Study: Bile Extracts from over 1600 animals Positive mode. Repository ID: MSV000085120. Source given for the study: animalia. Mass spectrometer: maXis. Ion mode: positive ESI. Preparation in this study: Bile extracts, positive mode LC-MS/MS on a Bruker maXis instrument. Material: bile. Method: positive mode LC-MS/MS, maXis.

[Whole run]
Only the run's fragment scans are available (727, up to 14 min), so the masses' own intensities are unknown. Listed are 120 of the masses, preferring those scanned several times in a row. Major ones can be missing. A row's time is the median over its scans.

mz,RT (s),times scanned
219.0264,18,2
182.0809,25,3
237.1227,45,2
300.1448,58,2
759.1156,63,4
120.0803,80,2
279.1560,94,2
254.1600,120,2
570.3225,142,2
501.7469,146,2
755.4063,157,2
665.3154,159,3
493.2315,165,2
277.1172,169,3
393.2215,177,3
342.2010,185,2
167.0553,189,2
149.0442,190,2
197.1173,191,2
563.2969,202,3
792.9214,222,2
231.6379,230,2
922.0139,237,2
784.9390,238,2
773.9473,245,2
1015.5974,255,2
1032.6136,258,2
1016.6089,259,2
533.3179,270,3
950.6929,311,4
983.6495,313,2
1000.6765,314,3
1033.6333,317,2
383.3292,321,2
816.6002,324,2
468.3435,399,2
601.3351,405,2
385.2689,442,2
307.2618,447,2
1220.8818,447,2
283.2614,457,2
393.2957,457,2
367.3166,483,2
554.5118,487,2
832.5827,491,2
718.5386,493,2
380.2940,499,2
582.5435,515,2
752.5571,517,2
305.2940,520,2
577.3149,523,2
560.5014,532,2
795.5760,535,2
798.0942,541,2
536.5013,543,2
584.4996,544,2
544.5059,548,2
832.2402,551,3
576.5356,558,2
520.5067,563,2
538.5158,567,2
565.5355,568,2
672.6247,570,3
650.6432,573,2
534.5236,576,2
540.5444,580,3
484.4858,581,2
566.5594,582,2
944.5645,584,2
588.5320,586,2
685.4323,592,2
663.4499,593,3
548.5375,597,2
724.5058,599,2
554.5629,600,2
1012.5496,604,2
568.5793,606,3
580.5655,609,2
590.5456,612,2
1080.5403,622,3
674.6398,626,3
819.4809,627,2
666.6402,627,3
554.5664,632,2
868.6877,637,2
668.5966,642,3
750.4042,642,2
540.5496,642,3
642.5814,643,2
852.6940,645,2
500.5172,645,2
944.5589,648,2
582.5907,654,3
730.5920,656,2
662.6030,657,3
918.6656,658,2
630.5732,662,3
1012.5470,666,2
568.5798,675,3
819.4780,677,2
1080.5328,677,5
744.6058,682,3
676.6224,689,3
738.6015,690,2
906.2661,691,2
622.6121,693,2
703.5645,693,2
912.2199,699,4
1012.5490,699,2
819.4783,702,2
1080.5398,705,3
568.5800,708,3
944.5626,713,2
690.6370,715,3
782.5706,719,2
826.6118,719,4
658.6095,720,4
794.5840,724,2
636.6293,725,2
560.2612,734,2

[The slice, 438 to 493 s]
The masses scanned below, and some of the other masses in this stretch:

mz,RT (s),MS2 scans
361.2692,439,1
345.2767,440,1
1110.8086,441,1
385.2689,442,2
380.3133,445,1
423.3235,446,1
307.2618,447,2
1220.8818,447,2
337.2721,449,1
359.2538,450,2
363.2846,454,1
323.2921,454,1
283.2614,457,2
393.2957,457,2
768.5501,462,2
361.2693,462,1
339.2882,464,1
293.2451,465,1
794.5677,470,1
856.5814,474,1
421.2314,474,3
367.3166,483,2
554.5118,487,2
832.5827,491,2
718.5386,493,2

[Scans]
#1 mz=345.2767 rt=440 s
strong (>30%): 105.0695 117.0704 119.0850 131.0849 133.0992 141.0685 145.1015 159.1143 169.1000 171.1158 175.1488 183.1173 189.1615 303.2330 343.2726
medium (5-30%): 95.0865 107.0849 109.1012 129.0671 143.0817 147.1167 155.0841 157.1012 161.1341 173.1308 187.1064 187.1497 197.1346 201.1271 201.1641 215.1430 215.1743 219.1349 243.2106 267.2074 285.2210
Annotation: Ranked ion formulas (unconfirmed): C23H37O2+ 0.63. If C23H37O2+: assigned ions: 285.2210 C20H29O+, 243.2106 C18H27+, 215.1430 C15H19O+, 201.1641 C15H21+, 201.1271 C14H17O+, 183.1173 C14H15+, 173.1308 C13H17+, 171.1158 C13H15+, 169.1000 C13H13+, 157.1012 C12H13+, 155.0841 C12H11+, 147.1167 C11H15+, 145.1015 C11H13+, 141.0685 C11H9+, 131.0849 C10H11+, 119.0850 C9H11+, 117.0704 C9H9+, 109.1012 C8H13+, 107.0849 C8H11+, 105.0695 C8H9+.

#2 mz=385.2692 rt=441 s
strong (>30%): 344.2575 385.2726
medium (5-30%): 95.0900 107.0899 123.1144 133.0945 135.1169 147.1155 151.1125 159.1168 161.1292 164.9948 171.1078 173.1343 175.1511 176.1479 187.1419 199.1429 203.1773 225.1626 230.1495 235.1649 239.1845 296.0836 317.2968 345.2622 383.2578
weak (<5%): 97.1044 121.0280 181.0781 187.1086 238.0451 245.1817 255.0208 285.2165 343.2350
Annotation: Low-mass fragments fit 159.1168 C12H15+, 147.1155 C11H15+, 135.1169 C10H15+.

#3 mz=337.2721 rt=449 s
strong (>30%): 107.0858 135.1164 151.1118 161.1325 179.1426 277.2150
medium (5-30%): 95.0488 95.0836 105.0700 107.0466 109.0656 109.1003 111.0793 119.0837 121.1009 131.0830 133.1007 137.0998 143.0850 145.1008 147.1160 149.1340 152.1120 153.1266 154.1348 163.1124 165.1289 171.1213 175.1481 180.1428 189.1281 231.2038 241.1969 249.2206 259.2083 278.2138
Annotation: Tentatively the lipid FA 21:3;O (C21H36O3, [M+H]+).
Peak formulas, by exact mass:
m/z 95.0488 C6H7O+
m/z 105.0700 C8H9+
m/z 107.0858 C8H11+
m/z 109.1003 C8H13+
m/z 111.0793 C7H11O+
m/z 121.1009 C9H13+
m/z 133.1007 C10H13+
m/z 135.1164 C10H15+
m/z 143.0850 C11H11+
m/z 145.1008 C11H13+
m/z 147.1160 C11H15+
m/z 151.1118 C10H15O+
m/z 153.1266 C10H17O+
m/z 161.1325 C12H17+
m/z 175.1481 C13H19+
m/z 179.1426 C12H19O+
m/z 249.2206 C17H29O+ (C4H8O2 lost)
m/z 277.2150 C18H29O2+ (C3H8O lost)

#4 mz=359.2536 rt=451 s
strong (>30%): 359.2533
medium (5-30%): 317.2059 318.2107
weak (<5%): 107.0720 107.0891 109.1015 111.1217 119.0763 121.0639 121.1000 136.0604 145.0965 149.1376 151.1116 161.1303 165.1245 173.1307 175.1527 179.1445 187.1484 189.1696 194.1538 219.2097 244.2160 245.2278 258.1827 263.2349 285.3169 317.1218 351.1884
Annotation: Appears at about the same time as scan 3, and the two masses fit one molecule, C21H36O3, as [M+H]+ there and [M+Na]+ here. The ion is then C21H36NaO3+.
Candidates for C21H36O3 [M+Na]+, with the chance of each:
0.11 Pregnanetriol, CC(O)C1(O)CCC2C3CCC4CC(O)CCC4(C)C3CCC21C
0.89 not listed
Peak formulas, by exact mass:
m/z 151.1116 C10H15O+
m/z 173.1307 C13H17+
m/z 317.2059 C18H30NaO3+ (C3H6 lost)
m/z 359.2533 precursor

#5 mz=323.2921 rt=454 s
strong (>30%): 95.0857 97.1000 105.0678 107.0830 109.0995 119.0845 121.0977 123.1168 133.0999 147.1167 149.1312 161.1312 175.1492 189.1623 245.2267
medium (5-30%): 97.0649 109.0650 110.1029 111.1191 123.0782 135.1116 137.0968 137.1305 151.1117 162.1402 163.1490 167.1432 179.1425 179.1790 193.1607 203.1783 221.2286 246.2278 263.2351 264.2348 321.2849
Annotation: Likely the lipid FA 18:2 ester of propanol (C21H38O2, [M+H]+).
Peak formulas, by exact mass:
m/z 95.0857 C7H11+
m/z 97.0649 C6H9O+
m/z 97.1000 C7H13+
m/z 109.0650 C7H9O+
m/z 119.0845 C9H11+
m/z 123.1168 C9H15+
m/z 133.0999 C10H13+
m/z 147.1167 C11H15+
m/z 149.1312 C11H17+
m/z 151.1117 C10H15O+
m/z 161.1312 C12H17+
m/z 162.1402 C12H18+•
m/z 167.1432 C11H19O+
m/z 179.1425 C12H19O+
m/z 179.1790 C13H23+
m/z 245.2267 C18H29+
m/z 263.2351 C18H31O+ (C3H8O lost)

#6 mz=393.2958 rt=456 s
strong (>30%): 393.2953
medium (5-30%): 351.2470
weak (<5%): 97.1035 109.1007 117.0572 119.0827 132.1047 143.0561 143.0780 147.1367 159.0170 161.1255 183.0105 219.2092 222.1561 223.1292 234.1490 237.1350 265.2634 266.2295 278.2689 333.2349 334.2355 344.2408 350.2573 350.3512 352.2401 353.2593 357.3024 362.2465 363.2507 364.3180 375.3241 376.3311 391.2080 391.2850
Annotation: Best ion formula, uncertain: C22H42NaO4+.
Candidates for C22H42O4 [M+Na]+, with the chance of each:
0.11 Dioctyl adipate, CCCCCCCCOC(=O)CCCCC(=O)OCCCCCCCC
0.89 not listed
Peak formulas, by exact mass:
m/z 109.1007 C8H13+
m/z 147.1367 C8H19O2+
m/z 219.2092 C16H27+
m/z 223.1292 C11H20NaO3+
m/z 351.2470 C19H36NaO4+ (C3H6 lost)
m/z 393.2953 precursor

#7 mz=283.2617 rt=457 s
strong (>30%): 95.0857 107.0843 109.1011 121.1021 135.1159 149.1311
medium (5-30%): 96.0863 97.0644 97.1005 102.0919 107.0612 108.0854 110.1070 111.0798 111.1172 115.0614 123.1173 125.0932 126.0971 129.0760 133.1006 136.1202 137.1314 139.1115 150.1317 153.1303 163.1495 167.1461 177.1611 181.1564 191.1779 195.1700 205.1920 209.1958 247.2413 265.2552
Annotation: Likely formula C18H34O2 ([M+H]+, ion C18H35O2+).
Peak formulas, by exact mass:
m/z 95.0857 C7H11+
m/z 97.0644 C6H9O+
m/z 97.1005 C7H13+
m/z 107.0843 C8H11+
m/z 109.1011 C8H13+
m/z 111.0798 C7H11O+
m/z 111.1172 C8H15+
m/z 123.1173 C9H15+
m/z 133.1006 C10H13+
m/z 135.1159 C10H15+
m/z 137.1314 C10H17+
m/z 139.1115 C9H15O+
m/z 149.1311 C11H17+
m/z 247.2413 C18H31+ (2 H2O lost)

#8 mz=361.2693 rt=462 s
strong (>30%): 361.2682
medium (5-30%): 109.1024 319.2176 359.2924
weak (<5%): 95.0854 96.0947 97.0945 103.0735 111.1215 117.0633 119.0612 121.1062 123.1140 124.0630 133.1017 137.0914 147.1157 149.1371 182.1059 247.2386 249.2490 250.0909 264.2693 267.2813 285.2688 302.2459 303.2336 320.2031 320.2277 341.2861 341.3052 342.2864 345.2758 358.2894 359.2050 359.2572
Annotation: Best ion formula, uncertain: C21H38NaO3+. This ion alone may not settle the call.

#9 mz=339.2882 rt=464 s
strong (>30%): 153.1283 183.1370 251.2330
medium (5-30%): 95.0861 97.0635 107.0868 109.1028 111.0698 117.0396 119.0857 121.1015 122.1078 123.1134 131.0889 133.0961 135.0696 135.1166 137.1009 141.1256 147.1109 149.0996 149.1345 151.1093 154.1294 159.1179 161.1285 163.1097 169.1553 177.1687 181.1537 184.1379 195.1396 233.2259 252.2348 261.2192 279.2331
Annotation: Best ion formula, uncertain: C21H39O3+. A better scan would help confirm this.

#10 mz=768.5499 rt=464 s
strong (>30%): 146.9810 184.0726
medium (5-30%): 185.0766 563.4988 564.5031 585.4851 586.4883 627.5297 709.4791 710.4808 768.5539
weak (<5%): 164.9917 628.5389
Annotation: Best ion formula, uncertain: C43H79NO8P+.
Peak formulas, by exact mass:
m/z 184.0726 C5H15NO4P+
m/z 563.4988 C36H67O4+
m/z 585.4851 C38H65O4+
m/z 627.5297 C41H71O4+
m/z 709.4791 C40H70O8P+ (C3H9N lost)
m/z 768.5539 precursor

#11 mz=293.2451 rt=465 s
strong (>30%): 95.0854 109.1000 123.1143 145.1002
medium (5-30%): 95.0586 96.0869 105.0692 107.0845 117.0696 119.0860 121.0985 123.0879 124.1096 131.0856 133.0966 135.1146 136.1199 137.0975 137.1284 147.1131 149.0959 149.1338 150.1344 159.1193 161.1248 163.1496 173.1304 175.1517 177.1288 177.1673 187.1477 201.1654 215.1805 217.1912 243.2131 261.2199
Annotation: Likely formula C19H32O2 ([M+H]+, ion C19H33O2+). Likely class: Fatty Acyls. A better scan would help confirm this.
Peak formulas, by exact mass:
m/z 95.0854 C7H11+
m/z 105.0692 C8H9+
m/z 107.0845 C8H11+
m/z 109.1000 C8H13+
m/z 117.0696 C9H9+
m/z 119.0860 C9H11+
m/z 131.0856 C10H11+
m/z 145.1002 C11H13+
m/z 149.0959 C10H13O+
m/z 261.2199 C18H29O+ (CH4O lost)

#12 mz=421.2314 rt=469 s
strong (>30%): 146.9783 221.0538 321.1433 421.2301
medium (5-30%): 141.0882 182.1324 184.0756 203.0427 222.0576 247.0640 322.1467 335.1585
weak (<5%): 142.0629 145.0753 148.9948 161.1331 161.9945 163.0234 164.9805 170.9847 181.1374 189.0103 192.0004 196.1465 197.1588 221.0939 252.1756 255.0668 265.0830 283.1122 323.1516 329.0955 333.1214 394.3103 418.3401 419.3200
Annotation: [M+Na]+ of C18H39O7P; best candidate, uncertain: Tri(butoxyethyl)phosphate, CCCCOCCOP(=O)(OCCOCCCC)OCCOCCCC. A better scan would help confirm this.
Candidates for C18H39O7P [M+Na]+, with the chance of each:
0.55 Tri(butoxyethyl)phosphate, CCCCOCCOP(=O)(OCCOCCCC)OCCOCCCC
0.45 not listed
Peak formulas, by exact mass:
m/z 141.0882 C6H14NaO2+
m/z 203.0427 C6H13NaO4P+
m/z 221.0538 C6H15NaO5P+
m/z 321.1433 C12H27NaO6P+
m/z 421.2301 precursor

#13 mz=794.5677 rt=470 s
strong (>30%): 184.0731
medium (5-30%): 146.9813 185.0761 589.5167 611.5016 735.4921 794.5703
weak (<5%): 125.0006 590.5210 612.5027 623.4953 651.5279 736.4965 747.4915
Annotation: Likely formula C45H80NO8P ([M+H]+, ion C45H81NO8P+). Likely class: Glycerophospholipids. A better scan would help confirm this.
Peak formulas, by exact mass:
m/z 184.0731 C5H15NO4P+
m/z 589.5167 C38H69O4+
m/z 735.4921 C42H72O8P+ (C3H9N lost)
m/z 794.5703 precursor

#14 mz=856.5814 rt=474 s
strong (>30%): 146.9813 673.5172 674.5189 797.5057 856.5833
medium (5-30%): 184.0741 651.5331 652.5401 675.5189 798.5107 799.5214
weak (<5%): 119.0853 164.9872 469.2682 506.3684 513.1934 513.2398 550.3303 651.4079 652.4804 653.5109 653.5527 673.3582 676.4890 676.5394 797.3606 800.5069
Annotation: Tentatively the lipid PC 40:6 (C48H84NO8P, [M+Na]+).
Peak formulas, by exact mass:
m/z 146.9813 C2H5NaO4P+
m/z 797.5057 C45H75NaO8P+ (C3H9N lost)
m/z 799.5214 C45H77NaO8P+ (C3H7N lost)
m/z 856.5833 precursor

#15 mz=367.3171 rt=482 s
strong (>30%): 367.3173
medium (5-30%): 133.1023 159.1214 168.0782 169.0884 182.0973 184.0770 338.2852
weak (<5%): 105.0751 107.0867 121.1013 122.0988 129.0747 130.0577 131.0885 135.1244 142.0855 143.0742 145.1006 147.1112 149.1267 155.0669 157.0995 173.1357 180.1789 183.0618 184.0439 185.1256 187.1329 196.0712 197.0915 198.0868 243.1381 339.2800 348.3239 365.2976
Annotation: Low-mass fragments fit 149.1267 C6H17N2O2+, 147.1112 C6H15N2O2+, 145.1006 C11H13+, 121.1013 C9H13+.

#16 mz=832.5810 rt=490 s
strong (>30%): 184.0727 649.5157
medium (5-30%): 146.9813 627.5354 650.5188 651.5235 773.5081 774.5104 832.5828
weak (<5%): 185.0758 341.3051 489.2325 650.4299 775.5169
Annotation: Best ion formula, uncertain: C46H84NNaO8P+.
Peak formulas, by exact mass:
m/z 146.9813 C2H5NaO4P+
m/z 341.3051 C21H41O3+
m/z 773.5081 C43H75NaO8P+ (C3H9N lost)
m/z 832.5828 precursor

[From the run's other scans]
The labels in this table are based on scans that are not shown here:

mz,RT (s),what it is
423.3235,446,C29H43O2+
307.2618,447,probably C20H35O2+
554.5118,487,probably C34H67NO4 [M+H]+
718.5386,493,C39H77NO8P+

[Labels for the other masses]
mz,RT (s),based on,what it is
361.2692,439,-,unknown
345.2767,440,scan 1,unknown
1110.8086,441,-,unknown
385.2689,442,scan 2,unknown
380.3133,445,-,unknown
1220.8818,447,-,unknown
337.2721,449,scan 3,"tentatively FA 21:3;O, C21H36O3 [M+H]+"
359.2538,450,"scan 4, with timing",probably [M+Na]+ of the molecule that gives 337.2721 (tentatively FA 21:3;O)
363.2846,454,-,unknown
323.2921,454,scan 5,"likely FA 18:2 ester of propanol, C21H38O2 [M+H]+"
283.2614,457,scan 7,probably C18H34O2 [M+H]+
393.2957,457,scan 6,tentatively C22H42NaO4+
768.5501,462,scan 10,tentatively C43H79NO8P+
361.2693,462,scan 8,tentatively C21H38NaO3+
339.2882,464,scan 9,tentatively C21H39O3+
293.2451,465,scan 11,probably C19H32O2 [M+H]+
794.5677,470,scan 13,probably C45H80NO8P [M+H]+
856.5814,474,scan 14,"tentatively PC 40:6, C48H84NO8P [M+Na]+"
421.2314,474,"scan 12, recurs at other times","tentatively Tri(butoxyethyl)phosphate, C18H39O7P [M+Na]+, usually a lab contaminant (perhaps background, or a peak's tail)"
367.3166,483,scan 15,unknown
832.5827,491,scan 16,tentatively C46H84NNaO8P+

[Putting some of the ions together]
- At 449 s, 2 masses probably come from one molecule, tentatively FA 21:3;O (C21H36O3): 337.2721 [M+H]+ and 359.2538 [M+Na]+.